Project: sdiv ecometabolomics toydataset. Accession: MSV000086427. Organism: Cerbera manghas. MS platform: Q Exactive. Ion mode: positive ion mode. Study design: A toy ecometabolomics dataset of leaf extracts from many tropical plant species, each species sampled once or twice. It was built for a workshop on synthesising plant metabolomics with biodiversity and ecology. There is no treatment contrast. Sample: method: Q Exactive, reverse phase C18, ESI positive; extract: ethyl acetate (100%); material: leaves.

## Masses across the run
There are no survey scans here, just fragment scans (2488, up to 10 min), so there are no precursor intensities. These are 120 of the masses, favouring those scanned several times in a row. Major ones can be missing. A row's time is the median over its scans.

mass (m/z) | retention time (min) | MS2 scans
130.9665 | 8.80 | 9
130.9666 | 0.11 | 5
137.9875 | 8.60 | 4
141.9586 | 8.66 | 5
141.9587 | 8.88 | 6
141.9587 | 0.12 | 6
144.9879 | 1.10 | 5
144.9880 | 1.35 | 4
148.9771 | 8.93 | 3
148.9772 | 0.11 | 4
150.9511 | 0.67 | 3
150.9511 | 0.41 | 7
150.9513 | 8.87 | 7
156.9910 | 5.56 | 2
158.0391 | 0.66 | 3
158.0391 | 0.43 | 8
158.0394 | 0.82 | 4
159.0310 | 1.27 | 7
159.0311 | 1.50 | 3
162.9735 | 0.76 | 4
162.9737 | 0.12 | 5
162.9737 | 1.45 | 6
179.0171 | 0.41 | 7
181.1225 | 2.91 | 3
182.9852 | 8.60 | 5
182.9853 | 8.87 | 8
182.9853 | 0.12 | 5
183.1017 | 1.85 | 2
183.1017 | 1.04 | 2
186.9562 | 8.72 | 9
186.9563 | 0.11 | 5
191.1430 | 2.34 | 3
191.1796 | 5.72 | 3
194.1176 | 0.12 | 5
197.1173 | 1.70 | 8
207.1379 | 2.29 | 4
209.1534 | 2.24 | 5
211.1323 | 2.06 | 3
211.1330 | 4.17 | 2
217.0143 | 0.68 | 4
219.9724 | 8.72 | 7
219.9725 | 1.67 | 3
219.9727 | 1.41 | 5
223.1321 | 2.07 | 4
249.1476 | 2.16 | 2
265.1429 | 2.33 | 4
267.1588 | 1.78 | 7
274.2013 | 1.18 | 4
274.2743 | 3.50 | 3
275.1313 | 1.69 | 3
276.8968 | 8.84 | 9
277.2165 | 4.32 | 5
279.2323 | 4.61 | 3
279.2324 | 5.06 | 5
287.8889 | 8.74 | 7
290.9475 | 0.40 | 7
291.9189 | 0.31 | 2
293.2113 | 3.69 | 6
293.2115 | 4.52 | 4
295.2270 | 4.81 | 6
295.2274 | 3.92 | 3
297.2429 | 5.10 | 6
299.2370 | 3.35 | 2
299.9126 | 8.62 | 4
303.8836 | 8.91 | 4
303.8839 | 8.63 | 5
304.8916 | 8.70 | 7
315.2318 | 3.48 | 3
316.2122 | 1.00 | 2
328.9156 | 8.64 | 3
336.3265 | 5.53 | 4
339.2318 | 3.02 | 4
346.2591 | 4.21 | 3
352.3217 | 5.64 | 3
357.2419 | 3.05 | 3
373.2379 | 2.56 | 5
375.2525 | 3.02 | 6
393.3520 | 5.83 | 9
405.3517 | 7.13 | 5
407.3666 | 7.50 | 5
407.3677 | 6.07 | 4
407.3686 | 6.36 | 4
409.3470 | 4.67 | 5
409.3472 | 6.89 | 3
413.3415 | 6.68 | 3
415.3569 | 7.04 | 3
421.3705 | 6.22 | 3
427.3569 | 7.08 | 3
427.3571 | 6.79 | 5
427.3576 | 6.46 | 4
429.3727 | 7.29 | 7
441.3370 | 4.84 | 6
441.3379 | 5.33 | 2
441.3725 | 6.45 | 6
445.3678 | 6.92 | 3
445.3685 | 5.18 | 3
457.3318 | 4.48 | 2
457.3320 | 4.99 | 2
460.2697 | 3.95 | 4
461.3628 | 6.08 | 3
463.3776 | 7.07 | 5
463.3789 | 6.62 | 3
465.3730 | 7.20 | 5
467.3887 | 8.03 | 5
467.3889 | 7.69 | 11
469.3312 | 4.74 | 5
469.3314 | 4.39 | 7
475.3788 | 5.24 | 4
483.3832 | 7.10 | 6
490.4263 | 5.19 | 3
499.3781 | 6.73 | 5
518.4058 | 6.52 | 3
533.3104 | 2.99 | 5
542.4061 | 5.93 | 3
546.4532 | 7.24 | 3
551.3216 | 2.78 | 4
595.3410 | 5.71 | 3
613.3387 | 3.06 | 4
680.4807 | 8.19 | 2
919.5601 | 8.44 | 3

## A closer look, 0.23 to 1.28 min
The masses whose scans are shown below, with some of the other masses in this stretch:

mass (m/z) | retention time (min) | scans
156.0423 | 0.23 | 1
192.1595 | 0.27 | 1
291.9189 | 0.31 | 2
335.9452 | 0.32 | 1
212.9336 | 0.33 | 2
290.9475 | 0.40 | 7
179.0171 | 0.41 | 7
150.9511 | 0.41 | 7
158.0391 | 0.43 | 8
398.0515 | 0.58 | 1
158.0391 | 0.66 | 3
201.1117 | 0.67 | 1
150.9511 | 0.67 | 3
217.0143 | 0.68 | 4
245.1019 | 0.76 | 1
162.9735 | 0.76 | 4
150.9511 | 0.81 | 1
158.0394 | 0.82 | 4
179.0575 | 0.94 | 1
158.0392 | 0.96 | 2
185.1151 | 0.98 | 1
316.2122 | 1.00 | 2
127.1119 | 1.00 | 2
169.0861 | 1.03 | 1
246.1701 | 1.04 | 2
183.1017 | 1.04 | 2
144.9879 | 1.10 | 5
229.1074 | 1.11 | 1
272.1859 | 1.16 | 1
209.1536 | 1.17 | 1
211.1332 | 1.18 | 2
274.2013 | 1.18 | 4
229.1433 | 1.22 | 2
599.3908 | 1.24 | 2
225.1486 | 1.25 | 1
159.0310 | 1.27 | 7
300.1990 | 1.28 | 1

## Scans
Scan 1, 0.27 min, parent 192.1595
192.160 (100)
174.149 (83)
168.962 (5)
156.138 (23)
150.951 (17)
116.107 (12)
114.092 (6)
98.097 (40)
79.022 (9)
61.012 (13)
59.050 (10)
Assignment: [M+H]+, C9H21NO3, CC(O)CN(CC(C)O)CC(C)O, Triisopropanolamine [level 2].
Peak assignments: 59.050 = C3H7O+; 98.097 = C6H12N+; 114.092 = C6H12NO+; 116.107 = C6H14NO+; 156.138 = C9H18NO+; 174.149 = C9H20NO2+; 192.160 = C9H22NO3+ precursor

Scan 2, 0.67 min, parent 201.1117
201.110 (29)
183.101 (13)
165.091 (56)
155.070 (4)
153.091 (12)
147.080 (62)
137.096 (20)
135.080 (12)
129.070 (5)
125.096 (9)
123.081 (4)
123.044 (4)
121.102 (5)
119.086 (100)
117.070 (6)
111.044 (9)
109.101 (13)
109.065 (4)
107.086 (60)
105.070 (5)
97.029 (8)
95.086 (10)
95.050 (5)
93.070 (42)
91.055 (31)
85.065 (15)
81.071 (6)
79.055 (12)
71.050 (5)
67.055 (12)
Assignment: Ion C10H17O4+, likely [M+H]+ of C10H16O4; structure open. Estimated probability 0.83.
Peak assignments: 67.055 = C5H7+; 71.050 = C4H7O+; 79.055 = C6H7+; 81.071 = C6H9+; 85.065 = C5H9O+; 91.055 = C7H7+; 93.070 = C7H9+; 95.050 = C6H7O+; 95.086 = C7H11+; 97.029 = C5H5O2+; 105.070 = C8H9+; 107.086 = C8H11+; 109.065 = C7H9O+; 109.101 = C8H13+; 111.044 = C6H7O2+; 117.070 = C9H9+; 119.086 = C9H11+; 123.044 = C7H7O2+; 123.081 = C8H11O+; 125.096 = C8H13O+; 129.070 = C10H9+; 135.080 = C9H11O+; 137.096 = C9H13O+; 147.080 = C10H11O+; 153.091 = C9H13O2+; 155.070 = C8H11O3+; 165.091 = C10H13O2+; 183.101 = C10H15O3+

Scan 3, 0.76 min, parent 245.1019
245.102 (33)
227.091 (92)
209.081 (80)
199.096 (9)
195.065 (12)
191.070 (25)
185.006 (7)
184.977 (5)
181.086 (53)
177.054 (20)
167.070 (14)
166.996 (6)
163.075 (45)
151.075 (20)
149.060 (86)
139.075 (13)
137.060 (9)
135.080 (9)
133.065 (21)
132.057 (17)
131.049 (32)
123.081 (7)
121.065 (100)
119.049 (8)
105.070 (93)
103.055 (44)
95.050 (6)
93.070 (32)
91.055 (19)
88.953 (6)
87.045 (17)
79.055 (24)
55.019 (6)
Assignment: Ion C11H17O6+, likely [M+H]+ of C11H16O6; structure open. Estimated probability 0.97.
Peak assignments: 55.019 = C3H3O+; 79.055 = C6H7+; 87.045 = C4H7O2+; 91.055 = C7H7+; 93.070 = C7H9+; 95.050 = C6H7O+; 103.055 = C8H7+; 105.070 = C8H9+; 119.049 = C8H7O+; 121.065 = C8H9O+; 123.081 = C8H11O+; 131.049 = C9H7O+; 132.057 = C9H8O+•; 133.065 = C9H9O+; 135.080 = C9H11O+; 137.060 = C8H9O2+; 139.075 = C8H11O2+; 149.060 = C9H9O2+; 151.075 = C9H11O2+; 163.075 = C10H11O2+; 167.070 = C9H11O3+; 177.054 = C10H9O3+; 181.086 = C10H13O3+; 191.070 = C11H11O3+; 195.065 = C10H11O4+; 199.096 = C10H15O4+; 209.081 = C11H13O4+; 227.091 = C11H15O5+; 245.102 = C11H17O6+ precursor
Chance of each structure for C11H16O6 [M+H]+: COC(=O)C1C(O)OC2OCC3C(O)CC1C23 (0.13); other (0.87)

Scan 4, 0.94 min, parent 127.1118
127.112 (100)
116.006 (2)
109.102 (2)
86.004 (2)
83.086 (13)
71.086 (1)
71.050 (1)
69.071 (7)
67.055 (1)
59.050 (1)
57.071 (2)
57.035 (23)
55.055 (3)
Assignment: Ion formula C8H15O+; adduct and structure open. Estimated probability 0.99.
Peak assignments: 55.055 = C4H7+; 57.035 = C3H5O+; 57.071 = C4H9+; 59.050 = C3H7O+; 67.055 = C5H7+; 69.071 = C5H9+; 71.050 = C4H7O+; 71.086 = C5H11+; 83.086 = C6H11+; 109.102 = C8H13+; 127.112 = C8H15O+ precursor

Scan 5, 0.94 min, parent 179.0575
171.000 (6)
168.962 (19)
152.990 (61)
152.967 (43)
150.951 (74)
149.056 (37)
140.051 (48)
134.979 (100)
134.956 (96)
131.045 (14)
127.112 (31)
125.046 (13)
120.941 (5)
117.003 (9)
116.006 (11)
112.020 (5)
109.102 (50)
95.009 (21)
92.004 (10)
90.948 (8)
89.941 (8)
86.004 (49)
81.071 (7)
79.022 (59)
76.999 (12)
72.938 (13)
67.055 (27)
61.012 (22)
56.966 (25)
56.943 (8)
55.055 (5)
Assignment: By mass alone: 67.055 C5H7+, 55.055 C4H7+.

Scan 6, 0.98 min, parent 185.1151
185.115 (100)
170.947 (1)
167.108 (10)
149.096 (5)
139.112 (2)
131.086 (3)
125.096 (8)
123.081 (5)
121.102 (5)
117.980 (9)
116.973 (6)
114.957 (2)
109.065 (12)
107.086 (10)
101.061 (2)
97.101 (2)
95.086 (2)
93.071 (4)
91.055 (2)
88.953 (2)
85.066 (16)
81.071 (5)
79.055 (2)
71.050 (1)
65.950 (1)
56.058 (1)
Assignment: Ranked ion formulas (unconfirmed): C8H18NaO3+, score 0.14.

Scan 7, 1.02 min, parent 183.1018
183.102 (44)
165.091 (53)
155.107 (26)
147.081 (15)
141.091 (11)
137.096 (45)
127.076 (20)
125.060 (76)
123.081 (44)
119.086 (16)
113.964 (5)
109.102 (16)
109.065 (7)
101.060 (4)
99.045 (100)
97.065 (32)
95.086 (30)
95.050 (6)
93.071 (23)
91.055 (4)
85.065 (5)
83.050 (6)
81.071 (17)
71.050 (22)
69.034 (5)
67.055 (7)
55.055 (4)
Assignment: Ion formula C10H15O3+; adduct and structure open. Estimated probability 1.00.
Peak assignments: 55.055 = C4H7+; 67.055 = C5H7+; 69.034 = C4H5O+; 71.050 = C4H7O+; 81.071 = C6H9+; 83.050 = C5H7O+; 85.065 = C5H9O+; 91.055 = C7H7+; 93.071 = C7H9+; 95.050 = C6H7O+; 95.086 = C7H11+; 97.065 = C6H9O+; 99.045 = C5H7O2+; 101.060 = C5H9O2+; 109.065 = C7H9O+; 109.102 = C8H13+; 119.086 = C9H11+; 123.081 = C8H11O+; 125.060 = C7H9O2+; 127.076 = C7H11O2+; 137.096 = C9H13O+; 141.091 = C8H13O2+; 147.081 = C10H11O+; 155.107 = C9H15O2+; 165.091 = C10H13O2+; 183.102 = C10H15O3+ precursor

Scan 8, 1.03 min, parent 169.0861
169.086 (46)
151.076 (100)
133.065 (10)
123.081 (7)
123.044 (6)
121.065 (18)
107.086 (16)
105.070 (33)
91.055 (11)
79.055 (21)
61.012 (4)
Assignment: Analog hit: Loliolide | CC1(C)CC(O)CC2(C)OC(=O)C=C12 | [M+H]+ | delta -28.0313 | -C2H4. (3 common, 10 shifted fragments) Likely C9H12O3, observed as [M+H]+. The scaffold is a hypothesis.
Peak assignments: 79.055 = C6H7+; 91.055 = C7H7+; 105.070 = C8H9+; 107.086 = C8H11+; 121.065 = C8H9O+; 123.044 = C7H7O2+; 123.081 = C8H11O+; 133.065 = C9H9O+; 151.076 = C9H11O2+; 169.086 = C9H13O3+ precursor

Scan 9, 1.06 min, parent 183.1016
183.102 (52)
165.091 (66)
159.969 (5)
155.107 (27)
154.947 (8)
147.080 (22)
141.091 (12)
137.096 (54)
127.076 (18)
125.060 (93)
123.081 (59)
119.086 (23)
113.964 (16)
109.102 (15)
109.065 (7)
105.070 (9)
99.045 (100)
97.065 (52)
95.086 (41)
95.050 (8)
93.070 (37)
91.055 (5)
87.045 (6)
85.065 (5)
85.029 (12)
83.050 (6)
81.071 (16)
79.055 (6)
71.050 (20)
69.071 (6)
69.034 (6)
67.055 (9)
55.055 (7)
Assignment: Ion formula C10H15O3+; adduct and structure open. Estimated probability 1.00.
Peak assignments: 55.055 = C4H7+; 67.055 = C5H7+; 69.034 = C4H5O+; 69.071 = C5H9+; 71.050 = C4H7O+; 79.055 = C6H7+; 81.071 = C6H9+; 83.050 = C5H7O+; 85.029 = C4H5O2+; 85.065 = C5H9O+; 87.045 = C4H7O2+; 91.055 = C7H7+; 93.070 = C7H9+; 95.050 = C6H7O+; 95.086 = C7H11+; 97.065 = C6H9O+; 99.045 = C5H7O2+; 105.070 = C8H9+; 109.065 = C7H9O+; 109.102 = C8H13+; 119.086 = C9H11+; 123.081 = C8H11O+; 125.060 = C7H9O2+; 127.076 = C7H11O2+; 137.096 = C9H13O+; 141.091 = C8H13O2+; 147.080 = C10H11O+; 155.107 = C9H15O2+; 165.091 = C10H13O2+; 183.102 = C10H15O3+ precursor

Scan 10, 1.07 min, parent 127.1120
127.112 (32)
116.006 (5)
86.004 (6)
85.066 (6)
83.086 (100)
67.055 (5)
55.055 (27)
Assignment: Ion formula C8H15O+; adduct and structure open. Estimated probability 0.96.
Peak assignments: 55.055 = C4H7+; 67.055 = C5H7+; 83.086 = C6H11+; 85.066 = C5H9O+; 127.112 = C8H15O+ precursor
Chance of each structure: 2,3,6-trimethyloxan-4-ol, CC1CC(O)C(C)C(C)O1 as [M+H-H2O]+ (0.13); 4,4,6-trimethyloxan-2-ol, CC1CC(C)(C)CC(O)O1 as [M+H-H2O]+ (0.03); 3-methylhept-5-enal, CC=CCC(C)CC=O as [M+H]+ (0.03); other (0.81)

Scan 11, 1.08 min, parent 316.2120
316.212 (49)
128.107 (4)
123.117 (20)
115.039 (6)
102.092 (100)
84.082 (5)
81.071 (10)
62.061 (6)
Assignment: Ion C16H30NO5+, likely [M+H]+ of C16H29NO5; structure open. Estimated probability 0.91.
Peak assignments: 62.061 = C2H8NO+; 81.071 = C6H9+; 84.082 = C5H10N+; 102.092 = C5H12NO+; 115.039 = C5H7O3+; 123.117 = C9H15+; 128.107 = C7H14NO+; 316.212 = C16H30NO5+ precursor
Chance of each structure for C16H29NO5 [M+H]+: COC(=O)CCC(=O)OCCN1C(C)(C)CC(O)CC1(C)C (0.11); CC1(C)CC(OC(=O)CCCC(=O)O)CC(C)(C)N1CCO (in silico) (0.03); COC(=O)CCC(=O)OC1CC(C)(C)N(CCO)C(C)(C)C1 (in silico) (0.03); other (0.83)

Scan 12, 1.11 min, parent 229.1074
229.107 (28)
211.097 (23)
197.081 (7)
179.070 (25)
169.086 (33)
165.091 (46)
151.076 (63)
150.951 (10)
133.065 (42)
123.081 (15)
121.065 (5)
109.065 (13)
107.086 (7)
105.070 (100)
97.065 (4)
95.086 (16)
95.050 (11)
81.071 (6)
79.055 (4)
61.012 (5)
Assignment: Ion C11H17O5+, likely [M+H]+ of C11H16O5; structure open. Estimated probability 0.98.
Peak assignments: 79.055 = C6H7+; 81.071 = C6H9+; 95.050 = C6H7O+; 95.086 = C7H11+; 97.065 = C6H9O+; 105.070 = C8H9+; 107.086 = C8H11+; 109.065 = C7H9O+; 121.065 = C8H9O+; 123.081 = C8H11O+; 133.065 = C9H9O+; 151.076 = C9H11O2+; 165.091 = C10H13O2+; 169.086 = C9H13O3+; 179.070 = C10H11O3+; 197.081 = C10H13O4+; 211.097 = C11H15O4+; 229.107 = C11H17O5+ precursor
Chance of each structure for C11H16O5 [M+H]+: COC(=O)C1C(=O)OCC2C(C)CC(O)C12 (0.04); COC1OC2(C)C(O)CC3C1COC(=O)C32 (0.04); COC(=O)C1COC(=O)C2C(C)C(O)CC12 (0.03); other (0.89)

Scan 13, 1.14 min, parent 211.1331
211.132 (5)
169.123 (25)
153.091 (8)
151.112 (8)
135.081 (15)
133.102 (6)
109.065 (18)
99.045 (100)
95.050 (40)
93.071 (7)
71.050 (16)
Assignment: Ion formula C12H19O3+; adduct and structure open. Estimated probability 1.00.
Peak assignments: 71.050 = C4H7O+; 93.071 = C7H9+; 95.050 = C6H7O+; 99.045 = C5H7O2+; 109.065 = C7H9O+; 135.081 = C9H11O+; 151.112 = C10H15O+; 153.091 = C9H13O2+; 169.123 = C10H17O2+; 211.132 = C12H19O3+ precursor

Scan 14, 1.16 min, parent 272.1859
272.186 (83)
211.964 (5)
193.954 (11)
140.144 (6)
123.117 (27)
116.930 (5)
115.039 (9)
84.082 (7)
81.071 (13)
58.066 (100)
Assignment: Ion C14H26NO4+, likely [M+H]+ of C14H25NO4; structure open. Estimated probability 0.96. Class: Fatty Acyls.
Peak assignments: 58.066 = C3H8N+; 81.071 = C6H9+; 84.082 = C5H10N+; 115.039 = C5H7O3+; 123.117 = C9H15+; 140.144 = C9H18N+; 272.186 = C14H26NO4+ precursor
Chance of each structure for C14H25NO4 [M+H]+: COC(=O)CCC(=O)OC1CC(C)(C)NC(C)(C)C1 (0.25); CC1(C)CC(OC(=O)CCCC(=O)O)CC(C)(C)N1 (0.23); CC(CC(=O)OC1CC(C)(C)NC(C)(C)C1)C(=O)O (0.04); other (0.48)

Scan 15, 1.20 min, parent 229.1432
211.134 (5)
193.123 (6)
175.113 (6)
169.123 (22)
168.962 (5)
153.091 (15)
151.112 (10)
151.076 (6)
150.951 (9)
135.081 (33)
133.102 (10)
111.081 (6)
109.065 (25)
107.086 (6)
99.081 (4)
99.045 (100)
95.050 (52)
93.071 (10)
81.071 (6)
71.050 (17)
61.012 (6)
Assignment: Ion C12H21O4+, likely [M+H]+ of C12H20O4; structure open. Estimated probability 0.95.
Peak assignments: 71.050 = C4H7O+; 81.071 = C6H9+; 93.071 = C7H9+; 95.050 = C6H7O+; 99.045 = C5H7O2+; 99.081 = C6H11O+; 107.086 = C8H11+; 109.065 = C7H9O+; 111.081 = C7H11O+; 135.081 = C9H11O+; 151.076 = C9H11O2+; 151.112 = C10H15O+; 153.091 = C9H13O2+; 169.123 = C10H17O2+; 175.113 = C12H15O+; 193.123 = C12H17O2+; 211.134 = C12H19O3+

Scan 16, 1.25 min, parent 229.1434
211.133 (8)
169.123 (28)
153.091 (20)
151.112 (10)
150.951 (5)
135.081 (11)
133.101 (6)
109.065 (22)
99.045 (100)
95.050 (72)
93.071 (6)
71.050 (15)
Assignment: Ion C12H21O4+, likely [M+H]+ of C12H20O4; structure open. Estimated probability 0.96.
Peak assignments: 71.050 = C4H7O+; 93.071 = C7H9+; 95.050 = C6H7O+; 99.045 = C5H7O2+; 109.065 = C7H9O+; 135.081 = C9H11O+; 151.112 = C10H15O+; 153.091 = C9H13O2+; 169.123 = C10H17O2+; 211.133 = C12H19O3+

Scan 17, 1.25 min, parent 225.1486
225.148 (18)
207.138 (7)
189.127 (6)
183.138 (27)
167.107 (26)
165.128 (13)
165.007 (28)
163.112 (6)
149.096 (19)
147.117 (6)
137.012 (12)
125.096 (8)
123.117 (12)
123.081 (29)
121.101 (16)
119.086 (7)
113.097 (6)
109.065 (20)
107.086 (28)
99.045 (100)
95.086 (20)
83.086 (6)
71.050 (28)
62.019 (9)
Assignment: Ion formula C13H21O3+; adduct and structure open. Estimated probability 0.92.
Peak assignments: 71.050 = C4H7O+; 83.086 = C6H11+; 95.086 = C7H11+; 99.045 = C5H7O2+; 107.086 = C8H11+; 109.065 = C7H9O+; 113.097 = C7H13O+; 119.086 = C9H11+; 123.081 = C8H11O+; 123.117 = C9H15+; 125.096 = C8H13O+; 149.096 = C10H13O+; 163.112 = C11H15O+; 165.128 = C11H17O+; 167.107 = C10H15O2+; 183.138 = C11H19O2+; 189.127 = C13H17O+; 207.138 = C13H19O2+; 225.148 = C13H21O3+ precursor

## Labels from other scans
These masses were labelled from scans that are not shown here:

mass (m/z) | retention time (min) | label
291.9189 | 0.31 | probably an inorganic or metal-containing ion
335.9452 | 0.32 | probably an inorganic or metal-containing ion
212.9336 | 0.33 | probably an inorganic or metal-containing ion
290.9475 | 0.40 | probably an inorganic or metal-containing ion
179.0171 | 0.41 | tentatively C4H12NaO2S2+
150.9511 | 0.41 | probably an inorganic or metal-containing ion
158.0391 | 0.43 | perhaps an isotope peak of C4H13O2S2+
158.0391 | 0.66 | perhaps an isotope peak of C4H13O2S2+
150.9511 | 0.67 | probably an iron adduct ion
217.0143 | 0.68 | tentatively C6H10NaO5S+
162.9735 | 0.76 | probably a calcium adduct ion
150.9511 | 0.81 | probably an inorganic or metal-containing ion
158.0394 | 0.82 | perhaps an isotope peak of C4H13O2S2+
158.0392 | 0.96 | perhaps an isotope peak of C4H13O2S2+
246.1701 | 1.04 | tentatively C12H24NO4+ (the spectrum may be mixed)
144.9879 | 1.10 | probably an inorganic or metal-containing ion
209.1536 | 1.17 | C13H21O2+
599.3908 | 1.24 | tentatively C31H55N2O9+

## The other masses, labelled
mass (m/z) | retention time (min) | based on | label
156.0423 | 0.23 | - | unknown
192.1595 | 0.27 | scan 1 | putatively Triisopropanolamine, C9H21NO3 [M+H]+, usually a lab contaminant
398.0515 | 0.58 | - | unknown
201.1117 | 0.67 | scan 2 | probably C10H16O4 [M+H]+
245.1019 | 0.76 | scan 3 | probably C11H16O6 [M+H]+
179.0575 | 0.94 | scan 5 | unknown
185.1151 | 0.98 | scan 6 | unknown
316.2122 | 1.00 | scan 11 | probably C16H29NO5 [M+H]+
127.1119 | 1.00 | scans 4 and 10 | C8H15O+
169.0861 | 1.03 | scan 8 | probably C9H12O3 [M+H]+
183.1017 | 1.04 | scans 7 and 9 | C10H15O3+
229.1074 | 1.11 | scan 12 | probably C11H16O5 [M+H]+
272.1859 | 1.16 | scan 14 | probably C14H25NO4 [M+H]+
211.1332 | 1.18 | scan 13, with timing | probably [M+H-H2O]+ of the molecule that gives 229.1433 (C12H20O4)
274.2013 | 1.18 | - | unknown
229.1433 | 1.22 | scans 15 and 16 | probably C12H20O4 [M+H]+
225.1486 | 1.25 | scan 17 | C13H21O3+
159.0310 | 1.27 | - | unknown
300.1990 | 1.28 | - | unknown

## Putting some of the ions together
- At 1.22 min, 2 masses probably come from one molecule, C12H20O4: 229.1433 [M+H]+ and 211.1332 [M+H-H2O]+.